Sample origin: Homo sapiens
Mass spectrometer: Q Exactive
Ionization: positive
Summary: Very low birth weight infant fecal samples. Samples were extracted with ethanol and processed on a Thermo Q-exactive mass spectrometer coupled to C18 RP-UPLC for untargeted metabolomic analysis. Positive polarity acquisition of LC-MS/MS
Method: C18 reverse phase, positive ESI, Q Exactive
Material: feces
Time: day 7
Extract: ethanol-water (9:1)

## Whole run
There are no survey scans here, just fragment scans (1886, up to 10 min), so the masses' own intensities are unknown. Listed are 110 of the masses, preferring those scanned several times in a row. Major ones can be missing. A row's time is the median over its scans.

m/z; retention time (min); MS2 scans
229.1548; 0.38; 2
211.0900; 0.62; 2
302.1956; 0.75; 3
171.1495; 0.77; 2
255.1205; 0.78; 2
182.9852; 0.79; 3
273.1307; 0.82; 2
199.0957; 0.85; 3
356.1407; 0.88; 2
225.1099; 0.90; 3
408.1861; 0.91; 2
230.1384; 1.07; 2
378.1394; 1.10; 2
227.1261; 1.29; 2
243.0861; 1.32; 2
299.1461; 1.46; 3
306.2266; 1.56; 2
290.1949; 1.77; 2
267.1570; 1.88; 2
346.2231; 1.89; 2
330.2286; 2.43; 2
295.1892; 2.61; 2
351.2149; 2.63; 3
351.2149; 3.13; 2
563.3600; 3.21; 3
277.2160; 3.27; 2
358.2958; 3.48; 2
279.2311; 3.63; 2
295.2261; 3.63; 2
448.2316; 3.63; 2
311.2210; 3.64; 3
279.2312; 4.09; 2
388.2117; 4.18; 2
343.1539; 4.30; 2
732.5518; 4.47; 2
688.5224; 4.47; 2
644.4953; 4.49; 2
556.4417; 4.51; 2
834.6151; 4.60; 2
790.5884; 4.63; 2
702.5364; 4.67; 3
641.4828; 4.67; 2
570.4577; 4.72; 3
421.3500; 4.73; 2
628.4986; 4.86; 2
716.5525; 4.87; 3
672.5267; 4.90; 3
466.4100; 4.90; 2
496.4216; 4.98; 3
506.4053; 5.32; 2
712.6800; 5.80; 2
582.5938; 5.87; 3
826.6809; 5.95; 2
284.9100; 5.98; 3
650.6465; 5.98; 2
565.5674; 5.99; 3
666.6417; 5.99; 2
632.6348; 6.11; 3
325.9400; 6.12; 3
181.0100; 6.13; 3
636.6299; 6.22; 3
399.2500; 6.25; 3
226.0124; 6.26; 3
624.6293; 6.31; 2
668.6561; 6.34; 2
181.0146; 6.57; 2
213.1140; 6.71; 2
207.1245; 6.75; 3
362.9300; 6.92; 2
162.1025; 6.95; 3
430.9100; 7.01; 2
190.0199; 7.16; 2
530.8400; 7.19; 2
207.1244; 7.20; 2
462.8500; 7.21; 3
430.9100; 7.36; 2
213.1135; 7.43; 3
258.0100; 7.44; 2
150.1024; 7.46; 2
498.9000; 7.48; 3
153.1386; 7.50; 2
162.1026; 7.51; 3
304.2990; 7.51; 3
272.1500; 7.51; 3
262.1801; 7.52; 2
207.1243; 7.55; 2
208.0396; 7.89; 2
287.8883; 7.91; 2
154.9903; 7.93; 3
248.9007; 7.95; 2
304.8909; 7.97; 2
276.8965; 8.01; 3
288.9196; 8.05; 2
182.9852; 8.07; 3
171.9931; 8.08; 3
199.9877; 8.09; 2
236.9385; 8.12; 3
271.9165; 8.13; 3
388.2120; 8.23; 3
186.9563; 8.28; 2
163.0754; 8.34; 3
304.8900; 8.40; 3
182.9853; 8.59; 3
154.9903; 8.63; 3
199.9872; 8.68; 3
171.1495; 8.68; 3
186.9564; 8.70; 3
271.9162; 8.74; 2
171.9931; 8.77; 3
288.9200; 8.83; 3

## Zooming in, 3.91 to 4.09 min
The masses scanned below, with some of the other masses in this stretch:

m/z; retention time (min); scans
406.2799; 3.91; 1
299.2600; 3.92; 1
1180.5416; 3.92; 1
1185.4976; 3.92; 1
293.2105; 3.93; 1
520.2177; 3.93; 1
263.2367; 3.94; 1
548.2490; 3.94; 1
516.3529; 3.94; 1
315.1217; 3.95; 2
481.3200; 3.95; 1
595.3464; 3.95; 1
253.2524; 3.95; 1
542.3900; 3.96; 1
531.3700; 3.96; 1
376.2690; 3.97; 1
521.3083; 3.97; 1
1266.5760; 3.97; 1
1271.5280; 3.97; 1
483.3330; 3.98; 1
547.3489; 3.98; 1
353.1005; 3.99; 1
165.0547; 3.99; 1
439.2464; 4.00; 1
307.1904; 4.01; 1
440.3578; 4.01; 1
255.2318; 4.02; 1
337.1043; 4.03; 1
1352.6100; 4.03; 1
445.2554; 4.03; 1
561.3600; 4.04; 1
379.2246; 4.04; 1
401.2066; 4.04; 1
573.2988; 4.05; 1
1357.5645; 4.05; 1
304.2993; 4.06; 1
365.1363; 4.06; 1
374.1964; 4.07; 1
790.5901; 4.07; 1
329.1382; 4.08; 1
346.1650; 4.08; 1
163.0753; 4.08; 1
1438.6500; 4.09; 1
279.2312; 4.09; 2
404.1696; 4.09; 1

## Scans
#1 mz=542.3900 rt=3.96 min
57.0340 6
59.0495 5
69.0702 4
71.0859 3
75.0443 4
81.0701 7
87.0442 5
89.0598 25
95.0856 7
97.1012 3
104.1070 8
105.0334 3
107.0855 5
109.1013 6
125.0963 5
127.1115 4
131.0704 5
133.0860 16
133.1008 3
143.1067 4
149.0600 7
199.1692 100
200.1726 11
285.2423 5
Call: Tentatively CCCCCCCCCC(=O)OCCOCCOCCOCCOCCOCCOCCOCCO (C26H52O10, [M+NH4]+). Estimated probability 0.67.
Fragment ions: 285.2423 = C17H33O3+; 199.1692 = C12H23O2+; 149.0600 = C9H9O2+; 133.0860 = C6H13O3+; 131.0704 = C6H11O3+; 127.1115 = C8H15O+; 125.0963 = C8H13O+; 109.1013 = C8H13+; 107.0855 = C8H11+; 95.0856 = C7H11+; 89.0598 = C4H9O2+; 87.0442 = C4H7O2+; 81.0701 = C6H9+; 75.0443 = C3H7O2+; 59.0495 = C3H7O+; 57.0340 = C3H5O+
Structure candidates for C26H52O10 [M+NH4]+, most likely first: CCCCCCCCCC(=O)OCCOCCOCCOCCOCCOCCOCCOCCO, p=0.67; none of these, p=0.33

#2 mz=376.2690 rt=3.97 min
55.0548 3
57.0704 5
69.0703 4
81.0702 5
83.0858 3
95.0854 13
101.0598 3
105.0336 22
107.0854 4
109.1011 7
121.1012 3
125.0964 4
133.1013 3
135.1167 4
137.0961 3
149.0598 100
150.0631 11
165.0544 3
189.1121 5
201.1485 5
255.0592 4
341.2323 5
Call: Ion C19H38NO6+, likely [M+NH4]+ of C19H34O6; structure open. Estimated probability 0.78.
Fragment ions: 341.2323 = C19H33O5+ (H2O + NH3 lost); 201.1485 = C11H21O3+ (C8H17NO3 lost); 189.1121 = C9H17O4+ (C10H21NO2 lost); 149.0598 = C9H9O2+; 125.0964 = C8H13O+; 109.1011 = C8H13+; 105.0336 = C7H5O+; 95.0854 = C7H11+; 81.0702 = C6H9+; 57.0704 = C4H9+

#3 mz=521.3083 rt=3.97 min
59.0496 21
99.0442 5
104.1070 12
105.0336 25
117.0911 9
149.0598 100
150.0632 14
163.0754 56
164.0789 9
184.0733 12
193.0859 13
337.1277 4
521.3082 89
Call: Fragments with one fitting formula: 104.1070 C5H14NO+, 59.0496 C3H7O+. No formula scored well. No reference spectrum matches.

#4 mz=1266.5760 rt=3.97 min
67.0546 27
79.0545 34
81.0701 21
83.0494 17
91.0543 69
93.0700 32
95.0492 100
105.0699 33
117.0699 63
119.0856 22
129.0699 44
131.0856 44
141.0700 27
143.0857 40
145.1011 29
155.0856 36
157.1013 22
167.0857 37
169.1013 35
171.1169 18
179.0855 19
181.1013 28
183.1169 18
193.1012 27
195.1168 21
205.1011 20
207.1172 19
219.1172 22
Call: Fragments with one fitting formula: 171.1169 C13H15+, 169.1013 C13H13+, 157.1013 C12H13+, 155.0856 C12H11+, 145.1011 C11H13+, 143.0857 C11H11+, 141.0700 C11H9+, 131.0856 C10H11+, 129.0699 C10H9+, 119.0856 C9H11+, 117.0699 C9H9+, 105.0699 C8H9+, 93.0700 C7H9+, 91.0543 C7H7+, 81.0701 C6H9+, 79.0545 C6H7+, 67.0546 C5H7+. Commonly read as 91.0543 (benzyl or tropylium), though other structures fit. No formula scored well. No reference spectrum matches.

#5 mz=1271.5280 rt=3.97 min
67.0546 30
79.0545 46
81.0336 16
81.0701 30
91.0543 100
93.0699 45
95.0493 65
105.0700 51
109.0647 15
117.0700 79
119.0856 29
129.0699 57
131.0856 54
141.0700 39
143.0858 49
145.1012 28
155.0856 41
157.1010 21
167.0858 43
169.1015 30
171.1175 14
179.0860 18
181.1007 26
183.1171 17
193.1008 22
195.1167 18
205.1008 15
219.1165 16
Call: Fragments with one fitting formula: 171.1175 C13H15+, 169.1015 C13H13+, 157.1010 C12H13+, 155.0856 C12H11+, 145.1012 C11H13+, 143.0858 C11H11+, 141.0700 C11H9+, 131.0856 C10H11+, 129.0699 C10H9+, 119.0856 C9H11+, 117.0700 C9H9+, 105.0700 C8H9+, 93.0699 C7H9+, 91.0543 C7H7+, 81.0701 C6H9+, 79.0545 C6H7+, 67.0546 C5H7+. Commonly read as 91.0543 (benzyl or tropylium), though other structures fit. No formula scored well. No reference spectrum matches.

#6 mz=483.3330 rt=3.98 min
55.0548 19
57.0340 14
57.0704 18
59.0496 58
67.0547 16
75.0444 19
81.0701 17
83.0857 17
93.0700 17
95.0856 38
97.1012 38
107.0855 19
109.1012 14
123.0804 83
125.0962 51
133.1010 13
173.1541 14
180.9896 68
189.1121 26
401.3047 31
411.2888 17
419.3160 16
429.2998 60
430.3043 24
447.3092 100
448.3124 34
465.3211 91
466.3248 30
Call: Tentative composition C27H47O7+. A better scan would help confirm this. Estimated probability 0.83.
Fragment ions: 465.3211 = C27H45O6+ (H2O lost); 447.3092 = C27H43O5+ (2 H2O lost); 429.2998 = C27H41O4+ (3 H2O lost); 419.3160 = C26H43O4+ (CH2O2 + H2O lost); 411.2888 = C27H39O3+; 401.3047 = C26H41O3+; 189.1121 = C9H17O4+; 173.1541 = C10H21O2+; 133.1010 = C10H13+; 125.0962 = C8H13O+; 123.0804 = C8H11O+; 109.1012 = C8H13+; 107.0855 = C8H11+; 97.1012 = C7H13+; 95.0856 = C7H11+; 93.0700 = C7H9+; 83.0857 = C6H11+; 81.0701 = C6H9+; 75.0444 = C3H7O2+; 67.0547 = C5H7+; 59.0496 = C3H7O+; 57.0704 = C4H9+; 57.0340 = C3H5O+; 55.0548 = C4H7+

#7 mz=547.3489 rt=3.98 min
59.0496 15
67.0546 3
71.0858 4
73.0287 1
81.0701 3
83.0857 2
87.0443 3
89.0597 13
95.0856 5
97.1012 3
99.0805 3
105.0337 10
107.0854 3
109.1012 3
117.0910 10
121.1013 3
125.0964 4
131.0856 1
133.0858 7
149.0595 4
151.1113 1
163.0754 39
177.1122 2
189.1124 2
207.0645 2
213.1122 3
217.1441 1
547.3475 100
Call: Comes out with scan 1, and the two masses fit one molecule, C26H52O10, as [M+NH4]+ there and [M+Na]+ here. The ion is then C26H52NaO10+.
Fragment ions: 547.3475 = C26H52NaO10+ (precursor); 213.1122 = C11H17O4+; 207.0645 = C11H11O4+; 189.1124 = C9H17O4+; 163.0754 = C10H11O2+; 149.0595 = C9H9O2+; 133.0858 = C6H13O3+; 125.0964 = C8H13O+; 121.1013 = C9H13+; 117.0910 = C6H13O2+; 109.1012 = C8H13+; 107.0854 = C8H11+; 105.0337 = C7H5O+; 99.0805 = C6H11O+; 97.1012 = C7H13+; 95.0856 = C7H11+; 89.0597 = C4H9O2+; 87.0443 = C4H7O2+; 83.0857 = C6H11+; 81.0701 = C6H9+; 71.0858 = C5H11+; 67.0546 = C5H7+; 59.0496 = C3H7O+

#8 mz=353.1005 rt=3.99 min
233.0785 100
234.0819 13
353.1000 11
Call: Tentative composition C18H18NaO6+. Estimated probability 0.65.
Fragment ions: 353.1000 = C18H18NaO6+ (precursor); 233.0785 = C11H14NaO4+ (C7H4O2 lost)

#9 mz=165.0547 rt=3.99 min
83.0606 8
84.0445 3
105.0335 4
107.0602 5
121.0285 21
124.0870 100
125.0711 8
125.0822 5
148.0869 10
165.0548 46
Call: Tentative composition C9H9O3+. Some main peaks are unassigned, so the spectrum may be mixed.

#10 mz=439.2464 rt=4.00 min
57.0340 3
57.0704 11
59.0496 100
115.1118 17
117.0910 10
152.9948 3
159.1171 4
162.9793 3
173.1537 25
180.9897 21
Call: Ion C20H40O8P+, likely [M+H]+ of C20H39O8P; structure open. A better scan would help confirm this. Estimated probability 0.73.
Fragment ions: 180.9897 = C4H6O6P+; 173.1537 = C10H21O2+; 117.0910 = C6H13O2+; 115.1118 = C7H15O+; 59.0496 = C3H7O+; 57.0704 = C4H9+

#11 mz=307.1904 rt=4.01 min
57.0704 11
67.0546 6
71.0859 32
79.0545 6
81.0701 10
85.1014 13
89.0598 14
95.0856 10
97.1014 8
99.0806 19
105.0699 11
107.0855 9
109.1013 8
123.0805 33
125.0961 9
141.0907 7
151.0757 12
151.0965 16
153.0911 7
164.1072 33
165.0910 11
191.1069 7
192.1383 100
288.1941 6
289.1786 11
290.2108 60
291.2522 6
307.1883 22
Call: Ion formula C18H27O4+; adduct and structure open. A better scan would help confirm this. Estimated probability 0.91.
Fragment ions: 307.1883 = C18H27O4+ (precursor); 289.1786 = C18H25O3+ (H2O lost); 191.1069 = C12H15O2+ (C6H12O2 lost); 165.0910 = C10H13O2+ (C8H14O2 lost); 153.0911 = C9H13O2+ (C9H14O2 lost); 151.0965 = C6H15O4+ (C12H12 lost); 151.0757 = C9H11O2+ (C9H16O2 lost); 141.0907 = C8H13O2+ (C10H14O2 lost); 125.0961 = C8H13O+ (C10H14O3 lost); 123.0805 = C8H11O+ (C10H16O3 lost); 109.1013 = C8H13+ (C10H14O4 lost); 107.0855 = C8H11+; 105.0699 = C8H9+; 99.0806 = C6H11O+; 97.1014 = C7H13+; 95.0856 = C7H11+; 85.1014 = C6H13+; 81.0701 = C6H9+; 79.0545 = C6H7+; 71.0859 = C5H11+; 67.0546 = C5H7+; 57.0704 = C4H9+

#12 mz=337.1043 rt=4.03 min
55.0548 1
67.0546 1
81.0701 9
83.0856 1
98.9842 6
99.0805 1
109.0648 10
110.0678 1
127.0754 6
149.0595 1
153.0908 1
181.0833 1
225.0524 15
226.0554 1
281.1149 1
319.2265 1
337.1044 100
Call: Tentative composition C18H18NaO5+. Estimated probability 0.51.
Fragment ions: 337.1044 = C18H18NaO5+ (precursor); 281.1149 = C16H18NaO3+ (C2O2 lost); 225.0524 = C12H10NaO3+ (C6H8O2 lost); 149.0595 = C9H9O2+ (C9H9NaO3 lost); 127.0754 = C7H11O2+; 109.0648 = C7H9O+; 83.0856 = C6H11+; 81.0701 = C6H9+; 67.0546 = C5H7+; 55.0548 = C4H7+

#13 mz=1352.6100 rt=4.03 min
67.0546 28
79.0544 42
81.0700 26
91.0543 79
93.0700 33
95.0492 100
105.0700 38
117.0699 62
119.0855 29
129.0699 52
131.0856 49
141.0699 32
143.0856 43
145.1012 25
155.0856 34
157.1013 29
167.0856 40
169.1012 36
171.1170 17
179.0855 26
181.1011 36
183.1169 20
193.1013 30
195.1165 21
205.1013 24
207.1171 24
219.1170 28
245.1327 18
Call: Fragments with one fitting formula: 171.1170 C13H15+, 169.1012 C13H13+, 157.1013 C12H13+, 155.0856 C12H11+, 145.1012 C11H13+, 143.0856 C11H11+, 141.0699 C11H9+, 131.0856 C10H11+, 129.0699 C10H9+, 119.0855 C9H11+, 117.0699 C9H9+, 105.0700 C8H9+, 93.0700 C7H9+, 91.0543 C7H7+, 81.0700 C6H9+, 79.0544 C6H7+, 67.0546 C5H7+. Commonly read as 91.0543 (benzyl or tropylium), though other structures fit. No formula scored well. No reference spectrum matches.

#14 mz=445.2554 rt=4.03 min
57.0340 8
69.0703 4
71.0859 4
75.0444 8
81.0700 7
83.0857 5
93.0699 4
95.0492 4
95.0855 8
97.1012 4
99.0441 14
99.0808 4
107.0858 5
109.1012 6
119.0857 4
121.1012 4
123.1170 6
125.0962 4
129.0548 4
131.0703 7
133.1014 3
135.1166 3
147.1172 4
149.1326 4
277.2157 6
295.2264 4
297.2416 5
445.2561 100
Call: Fragments with one fitting formula: 149.1326 C11H17+, 147.1172 C11H15+, 135.1166 C10H15+, 133.1014 C10H13+, 123.1170 C9H15+, 121.1012 C9H13+, 119.0857 C9H11+, 109.1012 C8H13+, 107.0858 C8H11+, 97.1012 C7H13+, 95.0855 C7H11+, 93.0699 C7H9+, 83.0857 C6H11+, 81.0700 C6H9+, 75.0444 C3H7O2+, 71.0859 C5H11+, 69.0703 C5H9+, 57.0340 C3H5O+. Ranked ion formulas (unconfirmed): C21H37N2O8+ 0.11; C26H37O6+ 0.10. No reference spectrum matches. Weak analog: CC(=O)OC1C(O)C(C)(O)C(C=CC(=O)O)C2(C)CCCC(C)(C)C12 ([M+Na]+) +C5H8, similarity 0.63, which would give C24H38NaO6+.

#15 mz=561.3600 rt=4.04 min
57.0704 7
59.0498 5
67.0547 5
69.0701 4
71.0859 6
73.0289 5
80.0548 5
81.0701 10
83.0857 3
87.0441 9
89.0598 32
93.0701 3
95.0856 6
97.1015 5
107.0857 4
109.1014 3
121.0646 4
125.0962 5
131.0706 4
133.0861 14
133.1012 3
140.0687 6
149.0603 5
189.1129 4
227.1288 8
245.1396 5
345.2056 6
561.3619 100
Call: Tentative composition C24H53N2O12+. Another ion of the same compound would help confirm this. Estimated probability 0.75.
Fragment ions: 561.3619 = C24H53N2O12+ (precursor); 245.1396 = C12H21O5+; 227.1288 = C12H19O4+; 189.1129 = C9H17O4+; 149.0603 = C9H9O2+; 133.1012 = C10H13+; 133.0861 = C6H13O3+; 131.0706 = C6H11O3+; 125.0962 = C8H13O+; 121.0646 = C8H9O+; 109.1014 = C8H13+; 107.0857 = C8H11+; 97.1015 = C7H13+; 95.0856 = C7H11+; 93.0701 = C7H9+; 89.0598 = C4H9O2+; 87.0441 = C4H7O2+; 83.0857 = C6H11+; 81.0701 = C6H9+; 73.0289 = C3H5O2+; 71.0859 = C5H11+; 69.0701 = C5H9+; 67.0547 = C5H7+; 59.0498 = C3H7O+; 57.0704 = C4H9+

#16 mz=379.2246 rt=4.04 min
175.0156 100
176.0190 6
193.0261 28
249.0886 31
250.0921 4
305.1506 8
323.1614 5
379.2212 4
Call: Ranked ion formulas (unconfirmed): C18H36O6P+ 0.60. The first would be C18H35O6P as [M+H]+. Under C18H36O6P+: peaks explained: 323.1614 C14H28O6P+, 305.1506 C14H26O5P+, 249.0886 C10H18O5P+, 193.0261 C6H10O5P+, 175.0156 C6H8O4P+. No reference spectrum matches.

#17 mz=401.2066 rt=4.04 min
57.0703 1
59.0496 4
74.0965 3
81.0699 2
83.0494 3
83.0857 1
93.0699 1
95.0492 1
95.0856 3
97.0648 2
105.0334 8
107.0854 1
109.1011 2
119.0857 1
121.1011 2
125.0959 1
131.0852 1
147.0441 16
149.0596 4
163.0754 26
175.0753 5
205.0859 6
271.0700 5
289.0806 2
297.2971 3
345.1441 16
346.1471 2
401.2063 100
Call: Neutral losses: C4H8 to 345.1441. Fragments with one fitting formula: 121.1011 C9H13+, 119.0857 C9H11+, 109.1011 C8H13+, 107.0854 C8H11+, 95.0856 C7H11+, 93.0699 C7H9+, 81.0699 C6H9+, 74.0965 C4H12N+, 59.0496 C3H7O+. Ranked ion formulas (unconfirmed): C22H29N2O5+ 0.38. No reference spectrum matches.

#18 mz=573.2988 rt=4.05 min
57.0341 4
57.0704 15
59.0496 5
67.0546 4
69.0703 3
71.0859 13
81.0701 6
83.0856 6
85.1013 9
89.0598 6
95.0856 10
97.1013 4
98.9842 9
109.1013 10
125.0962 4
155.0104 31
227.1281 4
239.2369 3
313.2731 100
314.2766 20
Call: Likely the lipid LPI 16:0 (C25H49O12P, [M+H]+). Estimated probability 0.77.
Fragment ions: 313.2731 = C19H37O3+; 155.0104 = C3H8O5P+; 109.1013 = C8H13+; 98.9842 = H4O4P+; 97.1013 = C7H13+; 95.0856 = C7H11+; 89.0598 = C4H9O2+; 85.1013 = C6H13+; 83.0856 = C6H11+; 81.0701 = C6H9+; 71.0859 = C5H11+; 67.0546 = C5H7+; 59.0496 = C3H7O+; 57.0704 = C4H9+

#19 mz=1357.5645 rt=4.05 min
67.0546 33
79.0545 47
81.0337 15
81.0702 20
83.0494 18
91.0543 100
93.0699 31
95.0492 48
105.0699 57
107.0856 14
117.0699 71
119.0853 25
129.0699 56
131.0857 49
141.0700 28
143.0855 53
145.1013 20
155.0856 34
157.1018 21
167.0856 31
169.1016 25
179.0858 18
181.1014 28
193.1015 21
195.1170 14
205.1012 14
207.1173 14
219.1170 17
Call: Fragments with one fitting formula: 169.1016 C13H13+, 157.1018 C12H13+, 155.0856 C12H11+, 145.1013 C11H13+, 143.0855 C11H11+, 141.0700 C11H9+, 131.0857 C10H11+, 129.0699 C10H9+, 119.0853 C9H11+, 117.0699 C9H9+, 107.0856 C8H11+, 105.0699 C8H9+, 93.0699 C7H9+, 91.0543 C7H7+, 81.0702 C6H9+, 79.0545 C6H7+, 67.0546 C5H7+. Commonly read as 91.0543 (benzyl or tropylium), though other structures fit. No formula scored well. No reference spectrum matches.

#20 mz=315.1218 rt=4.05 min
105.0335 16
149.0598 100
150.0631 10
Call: Likely Diethylene glycol dibenzoate, O=C(OCCOCCOC(=O)c1ccccc1)c1ccccc1 (C18H18O5, [M+H]+). Estimated probability 0.84.
Fragment ions: 149.0598 = C9H9O2+ (C9H10O3 lost); 105.0335 = C7H5O+ benzoyl
Structure candidates for C18H18O5 [M+H]+, most likely first: Diethylene glycol dibenzoate, O=C(OCCOCCOC(=O)c1ccccc1)c1ccccc1, p=0.84; none of these, p=0.16

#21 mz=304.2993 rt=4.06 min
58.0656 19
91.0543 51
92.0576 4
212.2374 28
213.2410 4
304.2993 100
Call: [M]+ of C21H38N; a weak lead is Benzododecinium, CCCCCCCCCCCC[N+](C)(C)Cc1ccccc1 or something close to it. Estimated probability 0.54. Class: Benzene and substituted derivatives.
Fragment ions: 304.2993 = C21H38N+ (precursor); 212.2374 = C14H30N+ (C7H8 lost); 91.0543 = C7H7+; 58.0656 = C3H8N+

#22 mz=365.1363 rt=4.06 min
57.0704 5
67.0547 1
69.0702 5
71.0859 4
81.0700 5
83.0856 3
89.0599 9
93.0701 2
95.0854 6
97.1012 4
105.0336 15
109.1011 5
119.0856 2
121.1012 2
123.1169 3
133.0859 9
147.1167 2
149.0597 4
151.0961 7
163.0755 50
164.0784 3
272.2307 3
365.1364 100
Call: Likely Di(propylene glycol) dibenzoate, CC(COCC(C)OC(=O)c1ccccc1)OC(=O)c1ccccc1 or a close isomer (C20H22O5, [M+Na]+). Another ion of the same compound would help confirm this. Estimated probability 0.74.
Fragment ions: 365.1364 = C20H22NaO5+ (precursor); 163.0755 = C10H11O2+; 151.0961 = C6H15O4+; 149.0597 = C9H9O2+; 123.1169 = C9H15+; 109.1011 = C8H13+; 105.0336 = C7H5O+; 97.1012 = C7H13+; 95.0854 = C7H11+; 83.0856 = C6H11+; 81.0700 = C6H9+; 71.0859 = C5H11+; 69.0702 = C5H9+; 57.0704 = C4H9+

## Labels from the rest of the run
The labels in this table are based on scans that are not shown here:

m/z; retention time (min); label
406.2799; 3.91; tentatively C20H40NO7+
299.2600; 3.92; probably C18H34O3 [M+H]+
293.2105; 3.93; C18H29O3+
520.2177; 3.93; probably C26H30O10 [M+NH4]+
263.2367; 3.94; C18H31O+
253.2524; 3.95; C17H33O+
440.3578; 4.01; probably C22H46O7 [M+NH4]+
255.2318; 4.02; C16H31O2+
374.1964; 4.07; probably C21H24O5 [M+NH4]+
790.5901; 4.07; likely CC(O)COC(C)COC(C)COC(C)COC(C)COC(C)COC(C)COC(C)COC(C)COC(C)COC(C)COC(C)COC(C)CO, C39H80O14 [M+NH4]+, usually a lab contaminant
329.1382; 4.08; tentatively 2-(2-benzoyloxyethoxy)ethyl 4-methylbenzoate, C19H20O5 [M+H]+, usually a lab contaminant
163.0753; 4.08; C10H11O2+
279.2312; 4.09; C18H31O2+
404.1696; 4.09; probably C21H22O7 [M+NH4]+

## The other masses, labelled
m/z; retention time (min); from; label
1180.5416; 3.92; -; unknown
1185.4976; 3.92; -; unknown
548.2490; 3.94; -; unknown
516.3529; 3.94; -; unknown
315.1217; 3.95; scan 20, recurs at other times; likely Diethylene glycol dibenzoate, C18H18O5 [M+H]+, usually a lab contaminant (perhaps background, or a peak's tail)
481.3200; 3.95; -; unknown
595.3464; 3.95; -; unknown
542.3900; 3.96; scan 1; tentatively CCCCCCCCCC(=O)OCCOCCOCCOCCOCCOCCOCCOCCO, C26H52O10 [M+NH4]+, usually a lab contaminant
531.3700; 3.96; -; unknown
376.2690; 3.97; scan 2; probably C19H34O6 [M+NH4]+
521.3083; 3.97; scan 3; unknown
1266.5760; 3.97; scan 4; unknown
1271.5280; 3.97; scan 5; unknown
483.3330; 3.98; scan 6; tentatively C27H47O7+
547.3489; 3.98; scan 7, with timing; probably [M+Na]+ of the molecule that gives 542.3900 (tentatively CCCCCCCCCC(=O)OCCOCCOCCOCCOCCOCCOCCOCCO), usually a lab contaminant
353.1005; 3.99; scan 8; tentatively C18H18NaO6+
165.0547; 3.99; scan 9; tentatively C9H9O3+ (the spectrum may be mixed)
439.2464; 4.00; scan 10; probably C20H39O8P [M+H]+
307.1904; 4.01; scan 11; probably C18H27O4+
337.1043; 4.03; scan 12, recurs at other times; tentatively C18H18NaO5+ (perhaps background, or a peak's tail)
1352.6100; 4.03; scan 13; unknown
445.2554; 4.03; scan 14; unknown
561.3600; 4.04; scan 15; tentatively C24H53N2O12+
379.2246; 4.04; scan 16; unknown
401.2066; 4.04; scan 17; unknown
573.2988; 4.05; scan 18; likely LPI 16:0, C25H49O12P [M+H]+
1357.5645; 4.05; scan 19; unknown
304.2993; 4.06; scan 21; tentatively Benzododecinium or an isomer, C21H38N [M]+, usually a lab contaminant
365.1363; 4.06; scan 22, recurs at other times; likely Di(propylene glycol) dibenzoate or an isomer, C20H22O5 [M+Na]+, usually a lab contaminant (perhaps background, or a peak's tail)
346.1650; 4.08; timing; probably [M+NH4]+ of the molecule that gives 329.1382 (tentatively 2-(2-benzoyloxyethoxy)ethyl 4-methylbenzoate), usually a lab contaminant
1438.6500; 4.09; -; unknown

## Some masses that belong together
- At 3.96 min, 2 masses probably come from one molecule, tentatively CCCCCCCCCC(=O)OCCOCCOCCOCCOCCOCCOCCOCCO (C26H52O10), usually a lab contaminant: 542.3900 [M+NH4]+ and 547.3489 [M+Na]+.
- At 4.08 min, 2 masses probably come from one molecule, tentatively 2-(2-benzoyloxyethoxy)ethyl 4-methylbenzoate (C19H20O5), usually a lab contaminant: 329.1382 [M+H]+ and 346.1650 [M+NH4]+.